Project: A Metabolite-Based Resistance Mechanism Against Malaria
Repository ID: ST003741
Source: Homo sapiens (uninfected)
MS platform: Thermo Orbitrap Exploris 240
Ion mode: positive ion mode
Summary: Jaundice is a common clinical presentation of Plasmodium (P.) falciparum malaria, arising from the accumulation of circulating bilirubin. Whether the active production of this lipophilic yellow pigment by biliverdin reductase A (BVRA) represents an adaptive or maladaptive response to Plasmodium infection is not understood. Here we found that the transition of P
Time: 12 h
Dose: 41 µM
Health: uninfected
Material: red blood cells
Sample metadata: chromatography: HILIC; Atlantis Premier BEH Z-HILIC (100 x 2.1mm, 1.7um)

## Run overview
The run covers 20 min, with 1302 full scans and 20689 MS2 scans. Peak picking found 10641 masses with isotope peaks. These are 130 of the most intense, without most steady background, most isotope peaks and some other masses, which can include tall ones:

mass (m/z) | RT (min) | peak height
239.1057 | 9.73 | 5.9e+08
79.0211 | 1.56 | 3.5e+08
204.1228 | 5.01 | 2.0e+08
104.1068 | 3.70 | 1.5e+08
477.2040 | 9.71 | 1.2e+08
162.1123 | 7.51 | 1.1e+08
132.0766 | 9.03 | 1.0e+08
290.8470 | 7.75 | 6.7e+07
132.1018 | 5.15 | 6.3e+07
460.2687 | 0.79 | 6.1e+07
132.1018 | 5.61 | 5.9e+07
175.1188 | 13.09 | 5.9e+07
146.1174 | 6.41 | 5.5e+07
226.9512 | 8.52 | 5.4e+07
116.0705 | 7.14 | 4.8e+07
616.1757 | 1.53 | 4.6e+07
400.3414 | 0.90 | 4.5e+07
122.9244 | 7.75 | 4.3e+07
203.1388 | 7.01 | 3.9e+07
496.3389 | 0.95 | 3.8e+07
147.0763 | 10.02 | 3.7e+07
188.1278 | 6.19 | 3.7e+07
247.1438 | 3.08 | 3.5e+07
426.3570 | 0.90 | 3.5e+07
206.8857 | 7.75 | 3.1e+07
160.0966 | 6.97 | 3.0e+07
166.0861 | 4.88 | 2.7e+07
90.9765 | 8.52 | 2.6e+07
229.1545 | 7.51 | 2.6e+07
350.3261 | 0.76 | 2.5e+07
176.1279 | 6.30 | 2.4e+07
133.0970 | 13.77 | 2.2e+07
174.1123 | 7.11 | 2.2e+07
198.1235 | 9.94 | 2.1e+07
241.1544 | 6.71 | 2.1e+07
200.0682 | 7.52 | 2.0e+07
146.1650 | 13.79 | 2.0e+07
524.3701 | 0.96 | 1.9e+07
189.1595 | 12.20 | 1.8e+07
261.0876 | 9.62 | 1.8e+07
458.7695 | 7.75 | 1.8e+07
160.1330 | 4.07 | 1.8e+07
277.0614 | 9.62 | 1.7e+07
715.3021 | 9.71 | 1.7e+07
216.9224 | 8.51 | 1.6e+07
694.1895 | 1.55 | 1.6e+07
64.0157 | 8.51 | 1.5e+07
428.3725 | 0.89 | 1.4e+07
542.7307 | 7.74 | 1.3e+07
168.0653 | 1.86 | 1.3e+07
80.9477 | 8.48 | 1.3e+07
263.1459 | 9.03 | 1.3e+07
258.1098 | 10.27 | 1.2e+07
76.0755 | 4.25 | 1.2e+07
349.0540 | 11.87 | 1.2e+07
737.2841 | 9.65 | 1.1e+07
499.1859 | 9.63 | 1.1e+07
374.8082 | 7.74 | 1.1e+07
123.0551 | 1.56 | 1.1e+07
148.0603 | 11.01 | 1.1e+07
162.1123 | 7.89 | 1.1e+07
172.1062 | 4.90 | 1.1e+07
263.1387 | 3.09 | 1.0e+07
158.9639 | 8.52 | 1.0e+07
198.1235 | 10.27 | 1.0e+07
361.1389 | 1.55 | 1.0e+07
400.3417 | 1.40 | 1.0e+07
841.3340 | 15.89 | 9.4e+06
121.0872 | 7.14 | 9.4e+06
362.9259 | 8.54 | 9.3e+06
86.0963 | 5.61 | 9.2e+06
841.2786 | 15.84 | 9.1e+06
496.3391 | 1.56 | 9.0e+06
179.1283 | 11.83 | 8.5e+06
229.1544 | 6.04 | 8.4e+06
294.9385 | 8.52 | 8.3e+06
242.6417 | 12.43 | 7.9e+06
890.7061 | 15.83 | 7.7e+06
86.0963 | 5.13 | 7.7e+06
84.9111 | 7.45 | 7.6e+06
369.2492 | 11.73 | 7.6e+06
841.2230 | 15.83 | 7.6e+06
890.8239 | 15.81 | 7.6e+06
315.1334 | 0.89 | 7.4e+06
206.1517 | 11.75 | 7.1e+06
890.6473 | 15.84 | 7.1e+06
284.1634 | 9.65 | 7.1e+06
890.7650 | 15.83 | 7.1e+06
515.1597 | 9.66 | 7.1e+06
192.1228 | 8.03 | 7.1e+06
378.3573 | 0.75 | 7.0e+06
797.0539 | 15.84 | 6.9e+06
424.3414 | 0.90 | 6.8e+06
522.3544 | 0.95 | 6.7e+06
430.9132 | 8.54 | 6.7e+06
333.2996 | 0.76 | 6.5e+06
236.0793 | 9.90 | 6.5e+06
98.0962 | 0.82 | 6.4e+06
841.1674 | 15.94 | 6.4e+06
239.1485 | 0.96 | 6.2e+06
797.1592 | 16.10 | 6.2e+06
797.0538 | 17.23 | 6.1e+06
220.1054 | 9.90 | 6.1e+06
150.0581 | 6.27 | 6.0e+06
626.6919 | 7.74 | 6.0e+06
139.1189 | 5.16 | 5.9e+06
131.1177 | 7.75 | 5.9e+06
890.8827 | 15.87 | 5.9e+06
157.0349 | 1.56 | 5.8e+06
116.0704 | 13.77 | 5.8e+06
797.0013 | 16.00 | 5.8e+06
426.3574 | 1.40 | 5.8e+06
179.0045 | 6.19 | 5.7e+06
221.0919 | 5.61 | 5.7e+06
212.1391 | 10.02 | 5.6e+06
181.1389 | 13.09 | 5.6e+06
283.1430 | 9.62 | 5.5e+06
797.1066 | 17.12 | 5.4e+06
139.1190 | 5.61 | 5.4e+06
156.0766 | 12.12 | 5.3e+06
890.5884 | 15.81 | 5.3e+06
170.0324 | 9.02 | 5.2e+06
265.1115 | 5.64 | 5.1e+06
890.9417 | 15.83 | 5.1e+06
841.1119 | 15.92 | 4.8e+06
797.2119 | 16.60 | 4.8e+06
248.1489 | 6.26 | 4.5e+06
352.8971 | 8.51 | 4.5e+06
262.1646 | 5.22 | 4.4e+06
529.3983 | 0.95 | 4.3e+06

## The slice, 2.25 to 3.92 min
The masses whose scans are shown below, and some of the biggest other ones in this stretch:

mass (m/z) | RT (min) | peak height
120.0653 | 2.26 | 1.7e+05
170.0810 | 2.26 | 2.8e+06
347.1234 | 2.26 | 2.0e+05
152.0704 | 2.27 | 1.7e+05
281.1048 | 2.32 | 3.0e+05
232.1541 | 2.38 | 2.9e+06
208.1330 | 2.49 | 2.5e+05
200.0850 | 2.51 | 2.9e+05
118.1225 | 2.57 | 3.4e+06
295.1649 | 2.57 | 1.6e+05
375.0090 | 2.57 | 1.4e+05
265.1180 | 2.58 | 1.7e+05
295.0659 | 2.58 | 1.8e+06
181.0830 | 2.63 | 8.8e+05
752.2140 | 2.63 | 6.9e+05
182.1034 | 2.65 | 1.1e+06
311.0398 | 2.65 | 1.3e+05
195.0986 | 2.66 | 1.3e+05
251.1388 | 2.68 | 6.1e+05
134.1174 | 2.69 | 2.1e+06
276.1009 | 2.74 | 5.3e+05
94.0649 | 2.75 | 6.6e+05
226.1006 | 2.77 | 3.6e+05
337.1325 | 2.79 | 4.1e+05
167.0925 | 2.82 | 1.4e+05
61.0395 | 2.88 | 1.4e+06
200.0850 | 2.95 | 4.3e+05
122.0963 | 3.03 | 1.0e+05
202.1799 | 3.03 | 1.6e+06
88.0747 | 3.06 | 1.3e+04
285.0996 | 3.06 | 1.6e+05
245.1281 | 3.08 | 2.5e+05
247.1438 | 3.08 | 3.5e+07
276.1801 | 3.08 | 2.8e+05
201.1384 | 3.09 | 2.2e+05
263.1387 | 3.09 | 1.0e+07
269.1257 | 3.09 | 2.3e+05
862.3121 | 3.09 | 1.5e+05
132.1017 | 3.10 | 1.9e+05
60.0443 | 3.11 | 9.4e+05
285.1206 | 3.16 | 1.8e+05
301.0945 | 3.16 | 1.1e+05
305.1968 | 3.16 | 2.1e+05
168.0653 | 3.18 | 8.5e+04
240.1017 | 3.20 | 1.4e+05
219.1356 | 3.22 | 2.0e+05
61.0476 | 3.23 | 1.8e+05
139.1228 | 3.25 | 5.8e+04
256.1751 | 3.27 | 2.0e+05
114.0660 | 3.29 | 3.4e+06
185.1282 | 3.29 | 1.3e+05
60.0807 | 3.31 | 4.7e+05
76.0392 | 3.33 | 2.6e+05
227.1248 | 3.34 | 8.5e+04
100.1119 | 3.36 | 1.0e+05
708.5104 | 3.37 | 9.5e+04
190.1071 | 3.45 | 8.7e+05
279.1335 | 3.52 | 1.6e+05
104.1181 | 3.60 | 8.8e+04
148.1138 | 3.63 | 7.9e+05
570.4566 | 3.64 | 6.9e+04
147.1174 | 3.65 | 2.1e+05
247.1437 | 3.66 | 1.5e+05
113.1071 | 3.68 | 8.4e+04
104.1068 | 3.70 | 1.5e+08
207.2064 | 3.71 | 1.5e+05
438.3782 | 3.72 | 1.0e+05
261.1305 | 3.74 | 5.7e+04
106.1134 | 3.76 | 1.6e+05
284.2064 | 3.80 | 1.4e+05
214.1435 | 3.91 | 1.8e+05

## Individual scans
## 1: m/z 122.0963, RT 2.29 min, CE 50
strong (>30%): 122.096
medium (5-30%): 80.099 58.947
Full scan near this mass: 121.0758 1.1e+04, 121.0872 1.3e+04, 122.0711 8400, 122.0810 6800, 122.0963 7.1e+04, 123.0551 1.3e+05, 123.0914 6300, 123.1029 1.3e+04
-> The ion is C8H12N+. A better scan would help confirm this.

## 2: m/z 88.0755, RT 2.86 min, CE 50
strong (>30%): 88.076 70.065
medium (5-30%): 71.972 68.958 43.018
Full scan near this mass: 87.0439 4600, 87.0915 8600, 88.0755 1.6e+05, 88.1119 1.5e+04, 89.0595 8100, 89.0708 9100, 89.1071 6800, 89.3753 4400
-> C4H10NO+; most likely C4H9NO as [M+H]+. No structure assigned.
Peak formulas, by exact mass:
  88.076 = C4H10NO+ precursor
  70.065 = C4H8N+ loss of H2O
  43.018 = C2H3O+ loss of C2H7N
Chance of each structure for C4H9NO [M+H]+:
  0.10 3-aminobut-3-en-2-ol, C=C(N)C(C)O
  0.06 2-(1-Aziridinyl)ethanol, OCCN1CC1
  0.05 (1-methylaziridin-2-yl)methanol, CN1CC1CO
  0.79 something else

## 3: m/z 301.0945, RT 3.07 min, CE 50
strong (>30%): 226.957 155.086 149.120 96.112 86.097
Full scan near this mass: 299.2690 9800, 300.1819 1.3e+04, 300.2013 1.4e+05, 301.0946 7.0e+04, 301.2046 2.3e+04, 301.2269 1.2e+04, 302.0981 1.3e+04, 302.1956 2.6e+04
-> The ion is C14H18KN2O3+. Another ion of the same compound would help confirm this.
Peak formulas, by exact mass:
  155.086 = C12H11+
  149.120 = C10H15N+•
  86.097 = C5H12N+

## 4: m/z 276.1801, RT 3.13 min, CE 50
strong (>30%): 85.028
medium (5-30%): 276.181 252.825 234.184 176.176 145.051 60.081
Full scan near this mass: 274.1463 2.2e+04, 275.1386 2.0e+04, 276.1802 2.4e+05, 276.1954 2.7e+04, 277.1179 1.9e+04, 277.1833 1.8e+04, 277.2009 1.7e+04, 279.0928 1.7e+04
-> acylcarnitine; CAR 6:0;O; C13H25NO5; [M+H]+.
Peak formulas, by exact mass:
  276.181 = C13H26NO5+ precursor
  85.028 = C4H5O2+
  60.081 = C3H10N+

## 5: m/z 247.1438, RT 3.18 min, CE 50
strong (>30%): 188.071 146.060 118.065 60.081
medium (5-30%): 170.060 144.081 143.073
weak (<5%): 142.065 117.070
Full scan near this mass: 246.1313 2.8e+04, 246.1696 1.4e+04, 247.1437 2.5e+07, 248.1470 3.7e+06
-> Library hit: Hypaphorine; C14H18N2O2; [M+H]+; C[N+](C)(C)C(Cc1c[nH]c2ccccc12)C(=O)[O-]. Isomers are not excluded. (Organic acids and derivatives > Carboxylic acids and derivatives).
Peak formulas, by exact mass:
  188.071 = C11H10NO2+ loss of C3H9N
  170.060 = C11H8NO+
  146.060 = C9H8NO+
  144.081 = C10H10N+
  142.065 = C10H8N+
  118.065 = C8H8N+
  117.070 = C9H9+
  60.081 = C3H10N+ protonated trimethylamine

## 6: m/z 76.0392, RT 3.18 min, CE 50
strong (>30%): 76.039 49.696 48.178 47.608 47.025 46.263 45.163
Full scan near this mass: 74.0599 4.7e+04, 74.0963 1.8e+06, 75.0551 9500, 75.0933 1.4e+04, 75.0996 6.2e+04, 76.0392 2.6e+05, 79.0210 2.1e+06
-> Ion formula probably C2H6NO2+. A better scan would help confirm this. Much of the strong signal is not assigned to this ion.

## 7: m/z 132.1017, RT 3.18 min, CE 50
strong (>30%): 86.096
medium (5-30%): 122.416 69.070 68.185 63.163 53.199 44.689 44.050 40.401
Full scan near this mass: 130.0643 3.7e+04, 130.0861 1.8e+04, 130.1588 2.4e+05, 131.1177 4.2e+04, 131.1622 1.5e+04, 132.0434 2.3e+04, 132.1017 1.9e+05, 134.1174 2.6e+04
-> Likely Leucine, CC(C)CC(N)C(=O)O or a close isomer (C6H13NO2, [M+H]+). Likely class: Carboxylic acids and derivatives.
Peak formulas, by exact mass:
  86.096 = C5H12N+ loss of CH2O2
  69.070 = C5H9+ loss of CH5NO2
  44.050 = C2H6N+ loss of C4H8O2

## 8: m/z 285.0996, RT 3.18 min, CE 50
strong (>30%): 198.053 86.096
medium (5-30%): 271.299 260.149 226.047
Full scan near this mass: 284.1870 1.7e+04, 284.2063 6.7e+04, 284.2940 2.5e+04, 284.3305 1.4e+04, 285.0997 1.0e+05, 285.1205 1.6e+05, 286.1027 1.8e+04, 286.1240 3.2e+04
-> Elutes with scan 5, and together they fit one molecule, C14H18N2O2, as [M+H]+ there and [M+K]+ here. That would make the ion C14H18KN2O2+.

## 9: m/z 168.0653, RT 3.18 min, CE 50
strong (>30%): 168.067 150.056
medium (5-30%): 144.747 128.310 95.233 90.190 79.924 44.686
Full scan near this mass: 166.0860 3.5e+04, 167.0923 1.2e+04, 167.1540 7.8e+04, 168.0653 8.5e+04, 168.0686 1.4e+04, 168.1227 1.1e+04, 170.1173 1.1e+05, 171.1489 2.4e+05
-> The ion is C8H10NO3+. A better scan would help confirm this. Much of the strong signal is not assigned to this ion.

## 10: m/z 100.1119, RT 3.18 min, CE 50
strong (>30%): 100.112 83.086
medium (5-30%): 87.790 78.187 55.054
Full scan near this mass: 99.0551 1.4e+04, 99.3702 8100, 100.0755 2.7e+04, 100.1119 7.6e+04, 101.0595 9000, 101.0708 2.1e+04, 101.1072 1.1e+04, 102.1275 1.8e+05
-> The ion is C6H14N+.
Peak formulas, by exact mass:
  100.112 = C6H14N+ precursor
  83.086 = C6H11+ loss of NH3
  55.054 = C4H7+ loss of C2H7N

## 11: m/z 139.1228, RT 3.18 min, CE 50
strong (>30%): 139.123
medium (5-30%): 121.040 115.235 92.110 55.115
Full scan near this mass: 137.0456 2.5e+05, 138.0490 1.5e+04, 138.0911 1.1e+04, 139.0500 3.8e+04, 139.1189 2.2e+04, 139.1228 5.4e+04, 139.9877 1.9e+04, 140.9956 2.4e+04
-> The ion is C8H15N2+. A better scan would help confirm this. The spectrum may be mixed.

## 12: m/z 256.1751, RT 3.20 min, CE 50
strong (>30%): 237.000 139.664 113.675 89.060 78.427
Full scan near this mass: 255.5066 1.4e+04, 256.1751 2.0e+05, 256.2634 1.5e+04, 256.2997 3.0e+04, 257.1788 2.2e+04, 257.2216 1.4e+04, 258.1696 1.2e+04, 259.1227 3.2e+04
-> The ion is C10H26NO6+. Another ion of the same compound would help confirm this. Much of the strong signal is not assigned to this ion.

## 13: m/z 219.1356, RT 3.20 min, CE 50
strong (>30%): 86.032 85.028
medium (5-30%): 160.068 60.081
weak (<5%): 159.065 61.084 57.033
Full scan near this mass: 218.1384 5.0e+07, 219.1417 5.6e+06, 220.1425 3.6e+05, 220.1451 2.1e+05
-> Low-mass fragments fit 85.028 C4H5O2+, 60.081 C3H10N+. Possible markers: 85.028 (the acylcarnitine marker). The spectrum may be mixed.

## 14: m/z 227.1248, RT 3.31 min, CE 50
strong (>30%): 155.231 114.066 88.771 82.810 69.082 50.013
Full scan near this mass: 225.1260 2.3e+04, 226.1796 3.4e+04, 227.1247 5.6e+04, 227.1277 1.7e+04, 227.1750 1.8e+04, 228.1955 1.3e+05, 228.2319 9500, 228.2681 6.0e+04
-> Ion formula probably C8H15N6O2+. Another ion of the same compound would help confirm this. Much of the strong signal is not assigned to this ion.

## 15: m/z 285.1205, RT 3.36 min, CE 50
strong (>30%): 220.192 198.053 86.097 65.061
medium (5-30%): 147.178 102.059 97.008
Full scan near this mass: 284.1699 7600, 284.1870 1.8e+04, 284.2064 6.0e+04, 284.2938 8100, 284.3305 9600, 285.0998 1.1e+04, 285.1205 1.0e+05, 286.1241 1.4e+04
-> This mass peaks at the same time as that of scan 3, and together they fit one molecule, C14H18N2O3, as [M+K]+ there and [M+Na]+ here. The ion is then C14H18N2NaO3+.
Peak formulas, by exact mass:
  198.053 = C10H9NNaO2+ loss of C4H9NO
  86.097 = C5H12N+

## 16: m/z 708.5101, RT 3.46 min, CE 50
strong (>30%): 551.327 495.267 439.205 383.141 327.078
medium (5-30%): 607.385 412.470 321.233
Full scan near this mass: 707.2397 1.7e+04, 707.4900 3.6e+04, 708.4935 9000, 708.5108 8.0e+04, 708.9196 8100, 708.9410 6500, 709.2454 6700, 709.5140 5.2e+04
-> Formula candidates: C44H71NO4P+ 0.19.

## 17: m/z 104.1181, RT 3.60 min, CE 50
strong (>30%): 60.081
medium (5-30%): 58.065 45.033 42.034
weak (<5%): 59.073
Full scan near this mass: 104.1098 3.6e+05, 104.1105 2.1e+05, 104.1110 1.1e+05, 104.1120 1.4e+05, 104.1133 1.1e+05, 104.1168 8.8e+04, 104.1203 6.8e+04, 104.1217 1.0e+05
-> The ion is C4H14N3+. Another ion of the same compound would help confirm this.
Peak formulas, by exact mass:
  60.081 = C3H10N+ loss of CH4N2
  58.065 = C3H8N+ loss of CH6N2
  42.034 = C2H4N+

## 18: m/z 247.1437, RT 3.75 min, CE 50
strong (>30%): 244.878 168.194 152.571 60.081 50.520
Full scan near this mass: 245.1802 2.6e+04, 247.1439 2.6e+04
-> Ion formula probably C14H19N2O2+. Much of the strong signal is not assigned to this ion.

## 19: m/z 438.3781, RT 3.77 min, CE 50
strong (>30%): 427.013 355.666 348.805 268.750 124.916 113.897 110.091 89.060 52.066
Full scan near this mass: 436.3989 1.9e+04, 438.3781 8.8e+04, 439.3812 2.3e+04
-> Ion formula probably C23H52NO6+. A better scan would help confirm this. Much of the strong signal is not assigned to this ion.

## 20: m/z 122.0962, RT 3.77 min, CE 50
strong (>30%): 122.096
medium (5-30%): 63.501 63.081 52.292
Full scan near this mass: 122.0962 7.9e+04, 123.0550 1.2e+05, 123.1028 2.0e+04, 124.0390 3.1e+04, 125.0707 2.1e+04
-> The ion is C8H12N+. A better scan would help confirm this.

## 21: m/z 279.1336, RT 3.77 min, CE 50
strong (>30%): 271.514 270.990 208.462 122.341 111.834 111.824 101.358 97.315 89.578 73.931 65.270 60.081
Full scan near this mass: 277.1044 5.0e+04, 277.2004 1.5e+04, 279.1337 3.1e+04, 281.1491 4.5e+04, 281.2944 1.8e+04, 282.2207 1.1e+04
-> Ion formula probably C14H19N2O4+. A better scan would help confirm this. Much of the strong signal is not assigned to this ion.

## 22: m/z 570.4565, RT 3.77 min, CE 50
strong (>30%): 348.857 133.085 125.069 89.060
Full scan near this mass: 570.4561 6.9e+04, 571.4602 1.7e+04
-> Ion formula probably C29H64NO9+.
Peak formulas, by exact mass:
  133.085 = C6H13O3+
  89.060 = C4H9O2+

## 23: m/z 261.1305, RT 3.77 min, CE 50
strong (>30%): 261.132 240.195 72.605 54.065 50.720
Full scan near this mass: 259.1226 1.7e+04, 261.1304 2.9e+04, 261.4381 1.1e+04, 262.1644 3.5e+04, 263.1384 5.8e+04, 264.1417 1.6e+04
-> The ion is C10H22NaO6+. Another ion of the same compound would help confirm this. Much of the strong signal is not assigned to this ion.

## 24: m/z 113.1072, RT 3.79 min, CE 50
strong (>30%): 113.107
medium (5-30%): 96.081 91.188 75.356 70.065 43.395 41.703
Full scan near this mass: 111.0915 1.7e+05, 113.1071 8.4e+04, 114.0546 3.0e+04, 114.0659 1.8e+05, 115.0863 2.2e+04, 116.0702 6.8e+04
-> The ion is C6H13N2+.

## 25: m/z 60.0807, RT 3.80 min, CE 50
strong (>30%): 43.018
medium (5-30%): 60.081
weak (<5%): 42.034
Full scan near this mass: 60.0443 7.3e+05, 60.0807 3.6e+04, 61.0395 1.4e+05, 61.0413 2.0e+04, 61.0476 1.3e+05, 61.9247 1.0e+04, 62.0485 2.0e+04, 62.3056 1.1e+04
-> Ion formula probably C3H10N+. May be an in-source fragment. The spectrum may be mixed.

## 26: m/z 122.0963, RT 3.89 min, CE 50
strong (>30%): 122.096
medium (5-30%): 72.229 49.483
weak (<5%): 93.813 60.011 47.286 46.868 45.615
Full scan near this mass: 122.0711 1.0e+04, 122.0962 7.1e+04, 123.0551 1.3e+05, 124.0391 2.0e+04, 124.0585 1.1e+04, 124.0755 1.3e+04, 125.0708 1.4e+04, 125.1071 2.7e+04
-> Ion formula probably C8H12N+. Another ion of the same compound would help confirm this.

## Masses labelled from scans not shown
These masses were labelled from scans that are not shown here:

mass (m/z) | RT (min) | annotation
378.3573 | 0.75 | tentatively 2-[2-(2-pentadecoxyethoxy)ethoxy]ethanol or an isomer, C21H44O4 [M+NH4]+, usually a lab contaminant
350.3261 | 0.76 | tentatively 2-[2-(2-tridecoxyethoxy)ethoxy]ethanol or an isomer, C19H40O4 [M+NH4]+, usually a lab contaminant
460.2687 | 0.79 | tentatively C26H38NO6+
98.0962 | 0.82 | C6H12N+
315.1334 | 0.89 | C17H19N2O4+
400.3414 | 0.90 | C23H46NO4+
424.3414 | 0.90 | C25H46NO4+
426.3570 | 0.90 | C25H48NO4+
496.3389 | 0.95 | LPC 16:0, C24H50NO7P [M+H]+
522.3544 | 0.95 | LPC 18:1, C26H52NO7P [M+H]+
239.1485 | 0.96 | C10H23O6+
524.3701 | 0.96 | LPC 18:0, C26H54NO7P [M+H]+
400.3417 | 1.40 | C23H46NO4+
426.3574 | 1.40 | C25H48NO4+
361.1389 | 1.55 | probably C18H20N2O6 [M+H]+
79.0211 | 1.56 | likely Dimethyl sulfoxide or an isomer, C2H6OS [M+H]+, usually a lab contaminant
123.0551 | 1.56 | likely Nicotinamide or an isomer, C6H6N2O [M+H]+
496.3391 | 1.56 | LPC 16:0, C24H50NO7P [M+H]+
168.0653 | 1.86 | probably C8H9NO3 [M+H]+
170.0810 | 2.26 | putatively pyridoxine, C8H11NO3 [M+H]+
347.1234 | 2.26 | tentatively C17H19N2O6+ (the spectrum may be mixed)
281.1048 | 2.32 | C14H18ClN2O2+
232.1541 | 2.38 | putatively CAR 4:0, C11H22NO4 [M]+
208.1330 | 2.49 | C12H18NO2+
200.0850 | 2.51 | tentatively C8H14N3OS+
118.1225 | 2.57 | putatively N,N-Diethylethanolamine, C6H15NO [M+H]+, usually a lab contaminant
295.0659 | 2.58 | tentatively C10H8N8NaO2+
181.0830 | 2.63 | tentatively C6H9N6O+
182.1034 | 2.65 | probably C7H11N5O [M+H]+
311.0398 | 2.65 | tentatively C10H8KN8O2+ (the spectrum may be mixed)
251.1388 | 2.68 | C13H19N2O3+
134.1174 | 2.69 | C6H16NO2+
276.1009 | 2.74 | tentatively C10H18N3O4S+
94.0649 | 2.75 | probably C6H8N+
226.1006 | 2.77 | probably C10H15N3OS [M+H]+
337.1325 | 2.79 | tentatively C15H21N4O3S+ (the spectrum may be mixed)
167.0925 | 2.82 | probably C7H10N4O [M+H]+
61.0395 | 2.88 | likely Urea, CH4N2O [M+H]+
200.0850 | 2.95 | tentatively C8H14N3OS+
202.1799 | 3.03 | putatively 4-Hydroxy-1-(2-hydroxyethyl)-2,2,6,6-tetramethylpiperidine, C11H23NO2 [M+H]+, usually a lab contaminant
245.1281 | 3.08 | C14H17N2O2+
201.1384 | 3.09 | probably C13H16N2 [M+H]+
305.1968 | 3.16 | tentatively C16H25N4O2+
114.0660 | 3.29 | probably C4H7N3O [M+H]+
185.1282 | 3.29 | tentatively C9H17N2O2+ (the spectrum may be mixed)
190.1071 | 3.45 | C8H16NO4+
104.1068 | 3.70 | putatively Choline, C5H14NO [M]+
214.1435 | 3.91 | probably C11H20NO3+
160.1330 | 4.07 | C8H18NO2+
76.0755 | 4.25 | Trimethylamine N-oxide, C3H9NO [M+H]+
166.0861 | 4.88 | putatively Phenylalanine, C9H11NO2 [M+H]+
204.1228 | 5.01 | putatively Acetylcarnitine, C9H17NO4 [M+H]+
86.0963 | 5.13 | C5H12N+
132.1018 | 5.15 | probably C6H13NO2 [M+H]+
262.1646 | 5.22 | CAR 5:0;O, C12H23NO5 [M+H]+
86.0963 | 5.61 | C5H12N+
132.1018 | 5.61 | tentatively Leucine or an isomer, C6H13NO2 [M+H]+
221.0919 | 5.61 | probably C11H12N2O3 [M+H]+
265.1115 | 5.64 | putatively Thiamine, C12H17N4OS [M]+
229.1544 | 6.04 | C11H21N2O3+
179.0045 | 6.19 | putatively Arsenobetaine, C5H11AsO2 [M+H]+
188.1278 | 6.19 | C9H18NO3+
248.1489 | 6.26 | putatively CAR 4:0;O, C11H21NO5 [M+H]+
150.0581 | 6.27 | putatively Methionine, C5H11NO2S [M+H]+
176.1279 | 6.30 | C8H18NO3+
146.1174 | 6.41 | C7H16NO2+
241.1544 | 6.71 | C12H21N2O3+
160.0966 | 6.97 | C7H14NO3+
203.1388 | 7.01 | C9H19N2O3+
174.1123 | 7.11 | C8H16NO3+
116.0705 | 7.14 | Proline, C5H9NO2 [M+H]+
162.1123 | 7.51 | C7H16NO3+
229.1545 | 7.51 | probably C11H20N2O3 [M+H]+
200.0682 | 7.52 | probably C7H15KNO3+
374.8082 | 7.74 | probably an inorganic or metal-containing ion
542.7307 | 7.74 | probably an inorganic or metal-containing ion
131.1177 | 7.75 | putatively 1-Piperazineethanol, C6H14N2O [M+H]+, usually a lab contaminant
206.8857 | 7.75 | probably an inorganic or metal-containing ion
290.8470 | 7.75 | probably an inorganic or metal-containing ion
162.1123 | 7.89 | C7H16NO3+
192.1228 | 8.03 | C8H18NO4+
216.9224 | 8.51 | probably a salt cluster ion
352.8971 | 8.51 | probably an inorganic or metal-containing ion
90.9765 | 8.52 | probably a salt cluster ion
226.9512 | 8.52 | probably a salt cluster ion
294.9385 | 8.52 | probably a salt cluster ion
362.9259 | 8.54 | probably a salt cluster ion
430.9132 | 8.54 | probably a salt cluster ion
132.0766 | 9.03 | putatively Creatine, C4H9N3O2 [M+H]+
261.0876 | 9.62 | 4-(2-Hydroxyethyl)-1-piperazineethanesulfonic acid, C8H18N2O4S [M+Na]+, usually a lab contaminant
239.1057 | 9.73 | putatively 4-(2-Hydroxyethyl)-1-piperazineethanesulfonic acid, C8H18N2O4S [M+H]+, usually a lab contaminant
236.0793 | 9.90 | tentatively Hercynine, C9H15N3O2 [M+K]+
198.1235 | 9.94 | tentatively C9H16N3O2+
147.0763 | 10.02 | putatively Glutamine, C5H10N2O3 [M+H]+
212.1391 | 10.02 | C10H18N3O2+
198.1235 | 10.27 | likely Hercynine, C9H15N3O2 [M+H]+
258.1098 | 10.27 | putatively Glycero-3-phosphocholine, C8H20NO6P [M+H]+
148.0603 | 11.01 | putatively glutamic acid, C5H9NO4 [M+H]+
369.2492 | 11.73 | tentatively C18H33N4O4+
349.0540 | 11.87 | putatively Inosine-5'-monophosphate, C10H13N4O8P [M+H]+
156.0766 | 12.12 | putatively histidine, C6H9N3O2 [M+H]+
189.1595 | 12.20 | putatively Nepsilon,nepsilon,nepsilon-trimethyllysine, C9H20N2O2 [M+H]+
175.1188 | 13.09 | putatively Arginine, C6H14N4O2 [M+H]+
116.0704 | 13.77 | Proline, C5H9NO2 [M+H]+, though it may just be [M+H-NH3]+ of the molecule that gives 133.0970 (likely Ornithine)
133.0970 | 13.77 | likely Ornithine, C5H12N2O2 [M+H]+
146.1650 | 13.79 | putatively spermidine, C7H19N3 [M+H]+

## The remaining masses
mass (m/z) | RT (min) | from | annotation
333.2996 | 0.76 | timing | probably [M+H]+ of the molecule that gives 350.3261 (tentatively 2-[2-(2-tridecoxyethoxy)ethoxy]ethanol or an isomer), usually a lab contaminant
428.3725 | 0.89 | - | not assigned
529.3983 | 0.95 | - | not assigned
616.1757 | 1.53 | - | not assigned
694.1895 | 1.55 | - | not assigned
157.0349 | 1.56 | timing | probably [2M+H]+ of the molecule that gives 79.0211 (likely Dimethyl sulfoxide or an isomer), usually a lab contaminant
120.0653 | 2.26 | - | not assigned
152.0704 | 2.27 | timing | probably [M+H-H2O]+ of the molecule that gives 170.0810 (putatively pyridoxine)
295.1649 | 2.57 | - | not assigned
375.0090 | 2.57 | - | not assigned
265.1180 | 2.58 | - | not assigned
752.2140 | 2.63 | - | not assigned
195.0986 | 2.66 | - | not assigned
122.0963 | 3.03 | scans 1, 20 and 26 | probably C8H12N+
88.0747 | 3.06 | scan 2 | probably C4H9NO [M+H]+
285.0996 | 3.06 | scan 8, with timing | probably [M+K]+ of the molecule that gives 247.1438 (putatively Hypaphorine)
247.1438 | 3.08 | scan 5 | putatively Hypaphorine, C14H18N2O2 [M+H]+
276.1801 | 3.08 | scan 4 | CAR 6:0;O, C13H25NO5 [M+H]+
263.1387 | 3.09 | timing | probably [M+H]+ of the molecule that gives 285.1206 (C14H18N2O3)
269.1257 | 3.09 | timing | probably [M+Na]+ of the molecule that gives 247.1438 (putatively Hypaphorine)
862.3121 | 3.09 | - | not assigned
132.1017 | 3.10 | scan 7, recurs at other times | likely Leucine or an isomer, C6H13NO2 [M+H]+ (perhaps background, or a peak's tail)
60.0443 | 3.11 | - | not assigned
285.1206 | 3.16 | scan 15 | probably C14H18N2NaO3+, which with 263.1387 and 301.0945 fits [M+Na]+ of C14H18N2O3
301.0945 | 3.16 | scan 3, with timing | probably [M+K]+ of the molecule that gives 285.1206 (C14H18N2O3)
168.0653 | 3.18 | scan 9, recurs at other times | probably C8H10NO3+ (the spectrum may be mixed) (perhaps background, or a peak's tail)
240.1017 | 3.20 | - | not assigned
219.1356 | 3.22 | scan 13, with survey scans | probably an isotope peak of 218.1384
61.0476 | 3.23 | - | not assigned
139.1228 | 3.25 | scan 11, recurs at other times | probably C8H15N2+ (the spectrum may be mixed) (perhaps background, or a peak's tail)
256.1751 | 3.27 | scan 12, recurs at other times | probably C10H26NO6+ (the spectrum may be mixed) (perhaps background, or a peak's tail)
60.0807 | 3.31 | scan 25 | tentatively C3H10N+ (the spectrum may be mixed)
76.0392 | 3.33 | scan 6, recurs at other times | tentatively C2H6NO2+ (the spectrum may be mixed) (perhaps background, or a peak's tail)
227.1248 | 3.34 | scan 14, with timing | probably [2M+H]+ of the molecule that gives 114.0660 (C4H7N3O)
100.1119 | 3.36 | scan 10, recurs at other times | C6H14N+ (perhaps background, or a peak's tail)
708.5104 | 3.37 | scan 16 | not assigned
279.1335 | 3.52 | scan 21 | tentatively C14H19N2O4+ (the spectrum may be mixed)
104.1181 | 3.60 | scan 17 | probably C4H14N3+
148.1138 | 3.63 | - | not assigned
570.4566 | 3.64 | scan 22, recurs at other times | tentatively C29H64NO9+ (perhaps background, or a peak's tail)
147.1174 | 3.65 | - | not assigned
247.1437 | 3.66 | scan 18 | tentatively C14H19N2O2+ (the spectrum may be mixed)
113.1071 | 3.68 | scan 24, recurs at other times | probably C6H13N2+ (perhaps background, or a peak's tail)
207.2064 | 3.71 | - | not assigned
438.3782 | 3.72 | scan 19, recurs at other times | tentatively C23H52NO6+ (the spectrum may be mixed) (perhaps background, or a peak's tail)
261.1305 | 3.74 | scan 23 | probably C10H22NaO6+ (the spectrum may be mixed)
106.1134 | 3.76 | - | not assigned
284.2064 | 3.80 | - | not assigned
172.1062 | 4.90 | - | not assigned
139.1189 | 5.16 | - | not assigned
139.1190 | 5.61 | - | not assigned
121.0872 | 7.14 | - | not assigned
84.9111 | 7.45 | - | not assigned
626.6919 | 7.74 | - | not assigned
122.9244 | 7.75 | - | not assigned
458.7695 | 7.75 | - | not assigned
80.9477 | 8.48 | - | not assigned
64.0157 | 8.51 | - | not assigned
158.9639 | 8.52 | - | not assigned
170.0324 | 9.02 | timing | probably [M+K]+ of the molecule that gives 132.0766 (putatively Creatine)
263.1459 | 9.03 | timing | probably [2M+H]+ of the molecule that gives 132.0766 (putatively Creatine)
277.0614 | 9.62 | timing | probably [M+K]+ of the molecule that gives 261.0876 (C8H18N2O4S), usually a lab contaminant
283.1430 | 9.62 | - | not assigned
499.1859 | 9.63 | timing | probably [2M+Na]+ of the molecule that gives 261.0876 (C8H18N2O4S), usually a lab contaminant
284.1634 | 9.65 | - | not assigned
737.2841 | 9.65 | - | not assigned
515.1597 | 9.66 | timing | probably [2M+K]+ of the molecule that gives 261.0876 (C8H18N2O4S), usually a lab contaminant
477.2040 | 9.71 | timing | probably [2M+H]+ of the molecule that gives 239.1057 (C8H18N2O4S), usually a lab contaminant
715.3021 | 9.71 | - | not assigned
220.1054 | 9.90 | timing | probably [M+Na]+ of the molecule that gives 236.0793 (tentatively Hercynine)
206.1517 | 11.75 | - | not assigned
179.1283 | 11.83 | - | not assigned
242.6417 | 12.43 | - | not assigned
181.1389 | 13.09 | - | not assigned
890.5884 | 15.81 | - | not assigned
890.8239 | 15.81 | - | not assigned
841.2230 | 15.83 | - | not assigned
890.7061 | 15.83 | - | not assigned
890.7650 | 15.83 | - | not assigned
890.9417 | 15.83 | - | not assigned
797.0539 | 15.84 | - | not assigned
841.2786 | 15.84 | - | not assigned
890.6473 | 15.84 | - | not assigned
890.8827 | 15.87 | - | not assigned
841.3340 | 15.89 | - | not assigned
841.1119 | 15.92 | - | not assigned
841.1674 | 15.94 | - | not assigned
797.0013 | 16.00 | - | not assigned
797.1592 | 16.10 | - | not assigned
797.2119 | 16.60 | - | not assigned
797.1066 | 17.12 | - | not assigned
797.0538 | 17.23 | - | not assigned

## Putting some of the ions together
- At 0.76 min, 2 masses probably come from one molecule, tentatively 2-[2-(2-tridecoxyethoxy)ethoxy]ethanol or an isomer (C19H40O4), usually a lab contaminant: 350.3261 [M+NH4]+ and 333.2996 [M+H]+.
- At 1.56 min, 2 masses probably come from one molecule, likely Dimethyl sulfoxide or an isomer (C2H6OS), usually a lab contaminant: 79.0211 [M+H]+ and 157.0349 [2M+H]+.
- At 2.26 min, 2 masses probably come from one molecule, putatively pyridoxine (C8H11NO3): 170.0810 [M+H]+ and 152.0704 [M+H-H2O]+.
- At 3.08 min, 3 masses probably come from one molecule, putatively Hypaphorine (C14H18N2O2): 247.1438 [M+H]+, 269.1257 [M+Na]+ and 285.0996 [M+K]+.
- At 3.16 min, 3 masses probably come from one molecule, C14H18N2O3: 285.1206 [M+Na]+, 263.1387 [M+H]+ and 301.0945 [M+K]+.
- At 3.29 min, 2 masses probably come from one molecule, C4H7N3O: 114.0660 [M+H]+ and 227.1248 [2M+H]+.
- At 9.03 min, 3 masses probably come from one molecule, putatively Creatine (C4H9N3O2): 132.0766 [M+H]+, 170.0324 [M+K]+ and 263.1459 [2M+H]+.
- At 9.62 min, 4 masses probably come from one molecule, 4-(2-Hydroxyethyl)-1-piperazineethanesulfonic acid (C8H18N2O4S), usually a lab contaminant: 261.0876 [M+Na]+, 277.0614 [M+K]+, 499.1859 [2M+Na]+ and 515.1597 [2M+K]+.
- At 9.73 min, 2 masses probably come from one molecule, putatively 4-(2-Hydroxyethyl)-1-piperazineethanesulfonic acid (C8H18N2O4S), usually a lab contaminant: 239.1057 [M+H]+ and 477.2040 [2M+H]+.
- At 9.90 min, 2 masses probably come from one molecule, tentatively Hercynine (C9H15N3O2): 236.0793 [M+K]+ and 220.1054 [M+Na]+.